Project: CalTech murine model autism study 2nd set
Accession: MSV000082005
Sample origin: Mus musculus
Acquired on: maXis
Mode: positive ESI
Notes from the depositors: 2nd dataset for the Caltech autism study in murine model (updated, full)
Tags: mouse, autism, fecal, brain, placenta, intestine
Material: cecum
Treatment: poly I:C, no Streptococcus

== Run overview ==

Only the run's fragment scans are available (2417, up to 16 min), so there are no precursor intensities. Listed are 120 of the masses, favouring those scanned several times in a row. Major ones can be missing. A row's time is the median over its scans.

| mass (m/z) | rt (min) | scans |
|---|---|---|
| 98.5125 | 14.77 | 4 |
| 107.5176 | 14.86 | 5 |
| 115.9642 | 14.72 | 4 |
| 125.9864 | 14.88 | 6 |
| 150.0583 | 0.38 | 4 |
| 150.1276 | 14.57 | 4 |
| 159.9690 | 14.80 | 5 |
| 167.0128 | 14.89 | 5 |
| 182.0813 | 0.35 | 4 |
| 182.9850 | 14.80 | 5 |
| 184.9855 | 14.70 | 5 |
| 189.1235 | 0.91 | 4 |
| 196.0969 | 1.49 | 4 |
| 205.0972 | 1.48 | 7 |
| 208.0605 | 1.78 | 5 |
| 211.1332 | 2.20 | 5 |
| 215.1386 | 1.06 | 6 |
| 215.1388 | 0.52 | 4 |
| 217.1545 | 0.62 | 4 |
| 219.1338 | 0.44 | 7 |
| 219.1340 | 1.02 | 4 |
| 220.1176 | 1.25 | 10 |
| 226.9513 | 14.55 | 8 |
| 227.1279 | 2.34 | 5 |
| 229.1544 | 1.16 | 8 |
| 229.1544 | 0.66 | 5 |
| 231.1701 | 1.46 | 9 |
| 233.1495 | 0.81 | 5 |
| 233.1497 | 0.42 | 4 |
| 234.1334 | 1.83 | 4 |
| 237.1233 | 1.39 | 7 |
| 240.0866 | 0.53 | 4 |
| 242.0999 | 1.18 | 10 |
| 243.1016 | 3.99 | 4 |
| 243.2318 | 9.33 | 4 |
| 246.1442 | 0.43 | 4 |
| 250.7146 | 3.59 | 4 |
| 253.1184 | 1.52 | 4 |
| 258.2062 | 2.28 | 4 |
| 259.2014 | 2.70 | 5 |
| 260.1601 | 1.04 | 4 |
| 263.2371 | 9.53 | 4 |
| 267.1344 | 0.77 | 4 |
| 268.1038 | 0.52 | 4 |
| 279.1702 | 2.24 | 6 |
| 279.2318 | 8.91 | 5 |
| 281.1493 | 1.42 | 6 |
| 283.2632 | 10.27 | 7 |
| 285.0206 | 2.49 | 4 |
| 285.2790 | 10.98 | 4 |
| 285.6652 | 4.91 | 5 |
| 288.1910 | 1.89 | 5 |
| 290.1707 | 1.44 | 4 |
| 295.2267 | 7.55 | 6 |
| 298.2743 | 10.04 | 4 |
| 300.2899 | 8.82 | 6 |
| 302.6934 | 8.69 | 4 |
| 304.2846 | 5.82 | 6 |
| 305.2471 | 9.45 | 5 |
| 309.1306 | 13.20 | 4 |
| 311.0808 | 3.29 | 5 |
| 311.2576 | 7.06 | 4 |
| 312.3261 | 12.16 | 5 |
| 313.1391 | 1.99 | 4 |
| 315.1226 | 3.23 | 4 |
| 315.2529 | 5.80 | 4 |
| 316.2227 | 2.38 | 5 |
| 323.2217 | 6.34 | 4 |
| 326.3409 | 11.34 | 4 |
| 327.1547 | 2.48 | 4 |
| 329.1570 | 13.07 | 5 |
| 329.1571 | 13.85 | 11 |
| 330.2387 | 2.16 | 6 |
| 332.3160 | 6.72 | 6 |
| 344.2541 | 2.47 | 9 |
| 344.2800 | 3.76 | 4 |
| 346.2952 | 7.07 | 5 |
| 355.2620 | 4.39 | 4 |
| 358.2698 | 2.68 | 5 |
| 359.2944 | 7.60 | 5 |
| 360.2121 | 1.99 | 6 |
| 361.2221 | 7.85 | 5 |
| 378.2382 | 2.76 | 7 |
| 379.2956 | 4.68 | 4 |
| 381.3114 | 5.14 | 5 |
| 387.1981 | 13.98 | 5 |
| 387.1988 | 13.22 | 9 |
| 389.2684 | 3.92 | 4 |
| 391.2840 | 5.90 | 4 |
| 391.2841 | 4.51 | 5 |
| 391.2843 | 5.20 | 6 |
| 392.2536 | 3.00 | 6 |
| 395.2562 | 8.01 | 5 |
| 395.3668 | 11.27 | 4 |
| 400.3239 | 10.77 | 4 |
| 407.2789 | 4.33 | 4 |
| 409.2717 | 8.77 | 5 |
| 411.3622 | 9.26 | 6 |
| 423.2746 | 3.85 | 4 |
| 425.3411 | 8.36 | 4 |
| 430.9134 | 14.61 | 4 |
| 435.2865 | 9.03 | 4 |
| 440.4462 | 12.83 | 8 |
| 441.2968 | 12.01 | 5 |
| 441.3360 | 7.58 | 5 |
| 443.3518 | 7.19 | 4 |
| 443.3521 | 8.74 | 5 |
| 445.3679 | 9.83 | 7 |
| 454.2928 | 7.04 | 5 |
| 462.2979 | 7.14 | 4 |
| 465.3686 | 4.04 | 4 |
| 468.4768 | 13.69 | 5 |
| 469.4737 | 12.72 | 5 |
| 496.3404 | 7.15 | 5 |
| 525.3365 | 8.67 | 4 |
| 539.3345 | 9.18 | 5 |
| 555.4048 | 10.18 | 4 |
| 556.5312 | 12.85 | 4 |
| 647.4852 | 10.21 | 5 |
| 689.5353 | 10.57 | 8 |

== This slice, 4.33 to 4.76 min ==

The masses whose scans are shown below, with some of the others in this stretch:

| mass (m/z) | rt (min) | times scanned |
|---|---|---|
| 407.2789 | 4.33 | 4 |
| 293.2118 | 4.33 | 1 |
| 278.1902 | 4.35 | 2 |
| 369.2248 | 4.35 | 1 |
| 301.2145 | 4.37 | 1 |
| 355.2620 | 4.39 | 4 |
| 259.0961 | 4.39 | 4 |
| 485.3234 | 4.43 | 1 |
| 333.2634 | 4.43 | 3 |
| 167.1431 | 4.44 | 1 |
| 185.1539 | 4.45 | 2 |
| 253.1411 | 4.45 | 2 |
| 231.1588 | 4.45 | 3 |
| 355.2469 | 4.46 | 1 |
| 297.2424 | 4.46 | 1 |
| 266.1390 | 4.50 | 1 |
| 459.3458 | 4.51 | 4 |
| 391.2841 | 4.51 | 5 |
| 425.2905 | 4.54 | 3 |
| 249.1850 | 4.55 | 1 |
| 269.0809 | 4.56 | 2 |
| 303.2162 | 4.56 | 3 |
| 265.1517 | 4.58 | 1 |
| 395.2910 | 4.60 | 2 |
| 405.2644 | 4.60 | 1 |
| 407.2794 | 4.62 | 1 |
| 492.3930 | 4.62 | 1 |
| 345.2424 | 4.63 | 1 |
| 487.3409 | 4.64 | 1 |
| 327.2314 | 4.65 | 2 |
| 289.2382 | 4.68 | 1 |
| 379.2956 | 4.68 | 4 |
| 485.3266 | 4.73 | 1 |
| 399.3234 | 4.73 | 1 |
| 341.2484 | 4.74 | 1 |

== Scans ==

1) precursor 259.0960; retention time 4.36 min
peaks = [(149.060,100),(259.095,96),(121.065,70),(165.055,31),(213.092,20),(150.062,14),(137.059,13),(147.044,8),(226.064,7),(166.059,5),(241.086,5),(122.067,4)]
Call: [M+H]+ of C15H14O4: O-Desmethylangolensin, CC(C(=O)c1ccc(O)cc1O)c1ccc(O)cc1. (p = 0.96). Likely class: Stilbenes.
Peak formulas, by exact mass: 259.095: precursor; 241.086: C15H13O3+; 165.055: C9H9O3+; 149.060: C9H9O2+; 147.044: C9H7O2+; 137.059: C8H9O2+; 121.065: C8H9O+
Chance of each structure for C15H14O4 [M+H]+: O-Desmethylangolensin, CC(C(=O)c1ccc(O)cc1O)c1ccc(O)cc1, p=0.96; none of these, p=0.04

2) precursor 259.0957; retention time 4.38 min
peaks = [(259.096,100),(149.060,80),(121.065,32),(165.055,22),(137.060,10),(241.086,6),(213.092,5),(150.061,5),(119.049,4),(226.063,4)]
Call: [M+H]+ of C15H14O4: O-Desmethylangolensin, CC(C(=O)c1ccc(O)cc1O)c1ccc(O)cc1. (p = 0.97). Likely class: Stilbenes.
Peak formulas, by exact mass: 259.096: precursor; 241.086: C15H13O3+; 165.055: C9H9O3+; 149.060: C9H9O2+; 137.060: C8H9O2+; 121.065: C8H9O+; 119.049: C8H7O+
Chance of each structure for C15H14O4 [M+H]+: O-Desmethylangolensin, CC(C(=O)c1ccc(O)cc1O)c1ccc(O)cc1, p=0.97; none of these, p=0.03

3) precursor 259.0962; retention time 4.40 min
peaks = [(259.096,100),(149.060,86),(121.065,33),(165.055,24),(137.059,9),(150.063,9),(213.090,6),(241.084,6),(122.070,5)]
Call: [M+H]+ of C15H14O4: O-Desmethylangolensin, CC(C(=O)c1ccc(O)cc1O)c1ccc(O)cc1. (p = 0.97).
Peak formulas, by exact mass: 259.096: precursor; 165.055: C9H9O3+; 149.060: C9H9O2+; 137.059: C8H9O2+; 121.065: C8H9O+
Chance of each structure for C15H14O4 [M+H]+: O-Desmethylangolensin, CC(C(=O)c1ccc(O)cc1O)c1ccc(O)cc1, p=0.97; none of these, p=0.03

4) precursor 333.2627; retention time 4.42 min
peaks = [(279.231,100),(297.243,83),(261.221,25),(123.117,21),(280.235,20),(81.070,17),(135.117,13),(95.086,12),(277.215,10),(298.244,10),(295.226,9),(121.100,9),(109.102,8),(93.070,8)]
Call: C18H37O5+; most likely C18H36O5 as [M+H]+. No structure assigned. (p = 0.96). Likely class: Fatty Acyls.
Peak formulas, by exact mass: 297.243: C18H33O3+; 279.231: C18H31O2+; 261.221: C18H29O+; 135.117: C10H15+; 123.117: C9H15+; 121.100: C9H13+; 95.086: C7H11+; 93.070: C7H9+; 81.070: C6H9+

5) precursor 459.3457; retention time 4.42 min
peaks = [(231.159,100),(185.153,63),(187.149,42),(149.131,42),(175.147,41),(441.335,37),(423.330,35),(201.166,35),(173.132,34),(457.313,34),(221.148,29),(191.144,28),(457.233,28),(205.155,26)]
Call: Best ion formula, uncertain: C29H47O4+.

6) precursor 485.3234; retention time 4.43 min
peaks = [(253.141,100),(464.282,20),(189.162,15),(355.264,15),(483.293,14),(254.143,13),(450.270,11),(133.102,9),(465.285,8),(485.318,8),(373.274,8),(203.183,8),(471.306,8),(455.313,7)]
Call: Best ion formula, uncertain: C28H46NaO5+. (p = 0.57).
Peak formulas, by exact mass: 455.313: C27H44NaO4+; 373.274: C24H37O3+; 355.264: C24H35O2+; 253.141: C12H22NaO4+; 133.102: C10H13+

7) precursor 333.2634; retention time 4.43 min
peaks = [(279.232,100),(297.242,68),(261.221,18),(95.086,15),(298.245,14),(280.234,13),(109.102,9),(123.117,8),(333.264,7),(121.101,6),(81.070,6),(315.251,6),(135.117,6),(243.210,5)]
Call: C18H37O5+; most likely C18H36O5 as [M+H]+. No structure assigned. (p = 0.99). Likely class: Fatty Acyls.
Peak formulas, by exact mass: 333.264: precursor; 297.242: C18H33O3+; 279.232: C18H31O2+; 261.221: C18H29O+; 243.210: C18H27+; 135.117: C10H15+; 123.117: C9H15+; 121.101: C9H13+; 109.102: C8H13+; 95.086: C7H11+; 81.070: C6H9+

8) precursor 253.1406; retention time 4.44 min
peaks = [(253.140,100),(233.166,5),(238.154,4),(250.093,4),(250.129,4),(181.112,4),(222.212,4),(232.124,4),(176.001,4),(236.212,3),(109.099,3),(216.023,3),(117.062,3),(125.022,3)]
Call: Best ion formula, uncertain: C12H22NaO4+. This ion alone may not settle the call.

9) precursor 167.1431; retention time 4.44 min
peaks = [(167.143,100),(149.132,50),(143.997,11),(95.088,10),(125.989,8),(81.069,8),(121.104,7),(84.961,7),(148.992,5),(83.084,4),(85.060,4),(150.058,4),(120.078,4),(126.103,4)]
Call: The ion is C11H19O+.

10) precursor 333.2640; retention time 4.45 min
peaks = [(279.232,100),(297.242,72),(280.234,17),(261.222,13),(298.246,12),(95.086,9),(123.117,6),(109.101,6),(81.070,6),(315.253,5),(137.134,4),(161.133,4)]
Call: C18H37O5+; most likely C18H36O5 as [M+H]+. No structure assigned. (p = 0.99). Likely class: Fatty Acyls.
Peak formulas, by exact mass: 315.253: C18H35O4+; 297.242: C18H33O3+; 279.232: C18H31O2+; 261.222: C18H29O+; 161.133: C12H17+; 123.117: C9H15+; 109.101: C8H13+; 95.086: C7H11+; 81.070: C6H9+

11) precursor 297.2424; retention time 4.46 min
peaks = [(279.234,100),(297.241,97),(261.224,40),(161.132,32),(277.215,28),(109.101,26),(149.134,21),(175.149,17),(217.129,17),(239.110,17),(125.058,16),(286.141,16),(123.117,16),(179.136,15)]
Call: Comes out with scan 4, and together they fit one molecule, C18H36O5, as [M+H]+ there and [M+H-2H2O]+ here. The ion is then C18H33O3+.

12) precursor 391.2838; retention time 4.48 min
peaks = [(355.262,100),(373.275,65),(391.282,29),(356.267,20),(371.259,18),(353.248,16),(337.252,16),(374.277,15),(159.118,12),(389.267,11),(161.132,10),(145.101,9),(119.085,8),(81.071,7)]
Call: The ion is C24H39O4+. (p = 1.00). Likely class: Steroids and steroid derivatives.
Peak formulas, by exact mass: 391.282: precursor; 373.275: C24H37O3+; 355.262: C24H35O2+; 337.252: C24H33O+; 161.132: C12H17+; 145.101: C11H13+; 119.085: C9H11+; 81.071: C6H9+

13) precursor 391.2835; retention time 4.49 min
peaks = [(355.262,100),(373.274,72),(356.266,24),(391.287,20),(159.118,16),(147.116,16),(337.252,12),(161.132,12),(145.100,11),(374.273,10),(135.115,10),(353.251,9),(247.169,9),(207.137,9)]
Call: The ion is C24H39O4+. This scan alone may not settle the call. (p = 0.97).
Peak formulas, by exact mass: 391.287: precursor; 373.274: C24H37O3+; 355.262: C24H35O2+; 337.252: C24H33O+; 247.169: C16H23O2+; 161.132: C12H17+; 147.116: C11H15+; 145.100: C11H13+

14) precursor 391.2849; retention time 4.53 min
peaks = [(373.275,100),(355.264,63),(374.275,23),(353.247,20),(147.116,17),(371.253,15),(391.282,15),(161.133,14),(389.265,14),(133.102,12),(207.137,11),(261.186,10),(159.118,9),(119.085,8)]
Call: The ion is C24H39O4+. (p = 1.00). Likely class: Steroids and steroid derivatives.
Peak formulas, by exact mass: 391.282: precursor; 373.275: C24H37O3+; 355.264: C24H35O2+; 261.186: C17H25O2+; 207.137: C13H19O2+; 161.133: C12H17+; 147.116: C11H15+; 133.102: C10H13+; 119.085: C9H11+
Chance of each structure: 3beta-Hydroxy-11-oxo-5beta-cholan-24-oic Acid, CC(CCC(=O)O)C1CCC2C3CCC4CC(O)CCC4(C)C3C(=O)CC12C as [M+H]+, p=0.06; cholic acid, CC(CCC(=O)O)C1CCC2C3C(O)CC4CC(O)CCC4(C)C3CC(O)C12C as [M+H-H2O]+, p=0.04; 3a,7k-chenodeoxy-cholic-acid, CC(CCC(=O)O)C1CCC2C3C(=O)CC4CC(O)CCC4(C)C3CCC12C as [M+H]+, p=0.04; none of these, p=0.86

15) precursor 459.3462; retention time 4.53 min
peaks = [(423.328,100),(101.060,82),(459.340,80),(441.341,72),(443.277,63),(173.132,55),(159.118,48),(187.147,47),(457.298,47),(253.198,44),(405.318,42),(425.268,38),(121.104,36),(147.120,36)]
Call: By mass alone: 173.132 C13H17+, 101.060 C5H9O2+. Formula: undetermined. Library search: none.

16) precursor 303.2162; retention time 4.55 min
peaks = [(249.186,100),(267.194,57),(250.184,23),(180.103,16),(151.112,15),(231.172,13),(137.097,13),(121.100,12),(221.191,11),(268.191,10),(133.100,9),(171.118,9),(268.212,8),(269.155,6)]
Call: C16H31O5+; most likely C16H30O5 as [M+H]+. No structure assigned.

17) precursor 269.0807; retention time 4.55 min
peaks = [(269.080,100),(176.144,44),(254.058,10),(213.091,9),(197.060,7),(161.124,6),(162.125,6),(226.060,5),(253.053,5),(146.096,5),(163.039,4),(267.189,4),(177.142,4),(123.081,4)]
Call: The ion is C16H13O4+.

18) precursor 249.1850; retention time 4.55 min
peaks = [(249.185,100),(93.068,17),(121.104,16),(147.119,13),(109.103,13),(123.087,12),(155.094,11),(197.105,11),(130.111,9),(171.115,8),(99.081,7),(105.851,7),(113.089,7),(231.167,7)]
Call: The ion is C16H25O2+. This scan alone may not settle the call.

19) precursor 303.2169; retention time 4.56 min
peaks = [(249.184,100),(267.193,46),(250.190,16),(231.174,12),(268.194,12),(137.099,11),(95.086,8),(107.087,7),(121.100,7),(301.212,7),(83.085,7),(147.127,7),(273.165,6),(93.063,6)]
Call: C16H31O5+; most likely C16H30O5 as [M+H]+. No structure assigned. (p = 0.75).
Peak formulas, by exact mass: 249.184: C16H25O2+; 231.174: C16H23O+; 121.100: C9H13+; 95.086: C7H11+; 83.085: C6H11+

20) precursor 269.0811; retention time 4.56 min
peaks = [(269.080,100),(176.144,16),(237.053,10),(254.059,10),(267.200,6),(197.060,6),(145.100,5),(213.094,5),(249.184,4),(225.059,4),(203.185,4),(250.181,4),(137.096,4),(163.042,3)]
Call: Best ion formula, uncertain: C16H13O4+.

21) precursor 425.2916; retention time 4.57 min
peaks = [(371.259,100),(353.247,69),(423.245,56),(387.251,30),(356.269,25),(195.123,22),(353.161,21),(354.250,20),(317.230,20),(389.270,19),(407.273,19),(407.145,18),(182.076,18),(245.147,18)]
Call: Precursor loses 2 H2O to 389.270, 3 H2O to 371.259. Formula: undetermined. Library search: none.

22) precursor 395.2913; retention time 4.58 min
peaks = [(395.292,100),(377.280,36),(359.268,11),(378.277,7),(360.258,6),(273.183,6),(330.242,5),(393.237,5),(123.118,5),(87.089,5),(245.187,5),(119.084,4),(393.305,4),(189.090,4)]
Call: Best ion formula, uncertain: C22H39N2O4+. This scan alone may not settle the call.

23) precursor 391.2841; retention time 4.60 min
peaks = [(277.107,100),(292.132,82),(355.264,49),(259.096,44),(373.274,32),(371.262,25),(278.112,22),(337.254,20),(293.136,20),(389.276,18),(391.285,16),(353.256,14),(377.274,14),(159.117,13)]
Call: The ion is C24H39O4+. This scan alone may not settle the call. Some main peaks are unassigned, so the spectrum may be mixed.

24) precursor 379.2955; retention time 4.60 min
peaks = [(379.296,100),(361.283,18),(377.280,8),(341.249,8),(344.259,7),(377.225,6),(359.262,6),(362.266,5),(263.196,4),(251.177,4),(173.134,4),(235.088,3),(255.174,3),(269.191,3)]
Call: Best ion formula, uncertain: C22H39N2O3+. This scan alone may not settle the call.

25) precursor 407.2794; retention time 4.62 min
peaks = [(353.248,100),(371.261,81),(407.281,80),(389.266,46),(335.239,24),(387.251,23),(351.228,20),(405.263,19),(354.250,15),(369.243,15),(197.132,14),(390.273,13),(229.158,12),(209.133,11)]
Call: The ion is C24H39O5+. This scan alone may not settle the call.

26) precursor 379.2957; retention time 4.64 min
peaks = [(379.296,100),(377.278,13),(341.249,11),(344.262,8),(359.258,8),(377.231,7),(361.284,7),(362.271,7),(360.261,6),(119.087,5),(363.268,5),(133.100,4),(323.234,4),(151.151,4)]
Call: Best ion formula, uncertain: C22H39N2O3+. This scan alone may not settle the call.

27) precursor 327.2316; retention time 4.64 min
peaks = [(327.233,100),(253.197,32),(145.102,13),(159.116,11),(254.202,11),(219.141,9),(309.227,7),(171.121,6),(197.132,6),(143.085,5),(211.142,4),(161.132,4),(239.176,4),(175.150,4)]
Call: The ion is C22H31O2+.

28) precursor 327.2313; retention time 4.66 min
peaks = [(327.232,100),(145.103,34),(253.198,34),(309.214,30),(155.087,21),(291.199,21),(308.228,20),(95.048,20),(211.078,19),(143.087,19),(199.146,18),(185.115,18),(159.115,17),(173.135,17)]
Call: The ion is C22H31O2+. This scan alone may not settle the call. Some main peaks are unassigned, so the spectrum may be mixed.

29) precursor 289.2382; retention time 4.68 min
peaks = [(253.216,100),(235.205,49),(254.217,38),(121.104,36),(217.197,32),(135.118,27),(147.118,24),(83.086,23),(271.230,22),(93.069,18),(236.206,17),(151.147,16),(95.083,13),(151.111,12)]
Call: Best ion formula, uncertain: C16H33O4+. This scan alone may not settle the call.

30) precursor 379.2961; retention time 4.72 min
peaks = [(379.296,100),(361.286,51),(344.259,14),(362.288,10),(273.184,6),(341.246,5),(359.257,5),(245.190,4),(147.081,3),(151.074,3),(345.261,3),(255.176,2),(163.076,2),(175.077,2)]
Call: Best ion formula, uncertain: C22H39N2O3+. This scan alone may not settle the call. (p = 0.71).
Peak formulas, by exact mass: 379.296: precursor; 361.286: C22H37N2O2+; 344.259: C22H34NO2+; 245.190: C17H25O+; 163.076: C10H11O2+

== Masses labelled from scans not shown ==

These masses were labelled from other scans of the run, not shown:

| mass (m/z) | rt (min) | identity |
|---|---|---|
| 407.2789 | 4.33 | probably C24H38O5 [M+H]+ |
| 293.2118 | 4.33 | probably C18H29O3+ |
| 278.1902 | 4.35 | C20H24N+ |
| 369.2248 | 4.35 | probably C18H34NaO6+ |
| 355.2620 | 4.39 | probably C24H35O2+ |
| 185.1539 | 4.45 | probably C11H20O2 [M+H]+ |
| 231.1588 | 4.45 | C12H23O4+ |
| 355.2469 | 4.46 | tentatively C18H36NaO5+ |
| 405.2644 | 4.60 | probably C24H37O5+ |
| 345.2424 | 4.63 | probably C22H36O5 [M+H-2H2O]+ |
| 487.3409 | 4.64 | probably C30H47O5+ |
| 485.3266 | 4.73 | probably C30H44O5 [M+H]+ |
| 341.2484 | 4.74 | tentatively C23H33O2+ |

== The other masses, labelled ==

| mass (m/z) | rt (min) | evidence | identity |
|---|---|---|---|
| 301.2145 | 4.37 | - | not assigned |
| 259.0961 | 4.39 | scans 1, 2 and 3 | O-Desmethylangolensin, C15H14O4 [M+H]+ |
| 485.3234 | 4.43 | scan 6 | tentatively C28H46NaO5+ |
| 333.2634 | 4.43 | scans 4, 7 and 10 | probably C18H36O5 [M+H]+ |
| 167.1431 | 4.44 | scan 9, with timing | probably [M+H-H2O]+ of the molecule that gives 185.1539 (C11H20O2) |
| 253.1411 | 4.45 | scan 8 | tentatively C12H22NaO4+ |
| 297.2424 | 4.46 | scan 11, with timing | probably [M+H-2H2O]+ of the molecule that gives 333.2634 (C18H36O5) |
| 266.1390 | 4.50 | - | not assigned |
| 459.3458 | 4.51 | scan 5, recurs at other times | tentatively C29H47O4+ (perhaps background, or a peak's tail) |
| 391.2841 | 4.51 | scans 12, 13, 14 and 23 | C24H39O4+ |
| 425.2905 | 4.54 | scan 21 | not assigned |
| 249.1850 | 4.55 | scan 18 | probably C16H25O2+ |
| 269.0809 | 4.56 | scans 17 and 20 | probably C16H13O4+ |
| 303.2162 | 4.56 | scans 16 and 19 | probably C16H30O5 [M+H]+ |
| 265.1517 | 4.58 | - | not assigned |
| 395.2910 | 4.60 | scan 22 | tentatively C22H39N2O4+ |
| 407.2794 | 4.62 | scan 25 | probably C24H39O5+ |
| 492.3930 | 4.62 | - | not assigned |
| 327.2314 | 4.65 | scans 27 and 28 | probably C22H31O2+ |
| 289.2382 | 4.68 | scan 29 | tentatively C16H33O4+ |
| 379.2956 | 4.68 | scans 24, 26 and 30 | tentatively C22H39N2O3+ |
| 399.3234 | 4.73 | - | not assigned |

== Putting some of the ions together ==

- At 4.43 min, 2 masses probably come from one molecule, C18H36O5: 333.2634 [M+H]+ and 297.2424 [M+H-2H2O]+.
- At 4.45 min, 2 masses probably come from one molecule, C11H20O2: 185.1539 [M+H]+ and 167.1431 [M+H-H2O]+.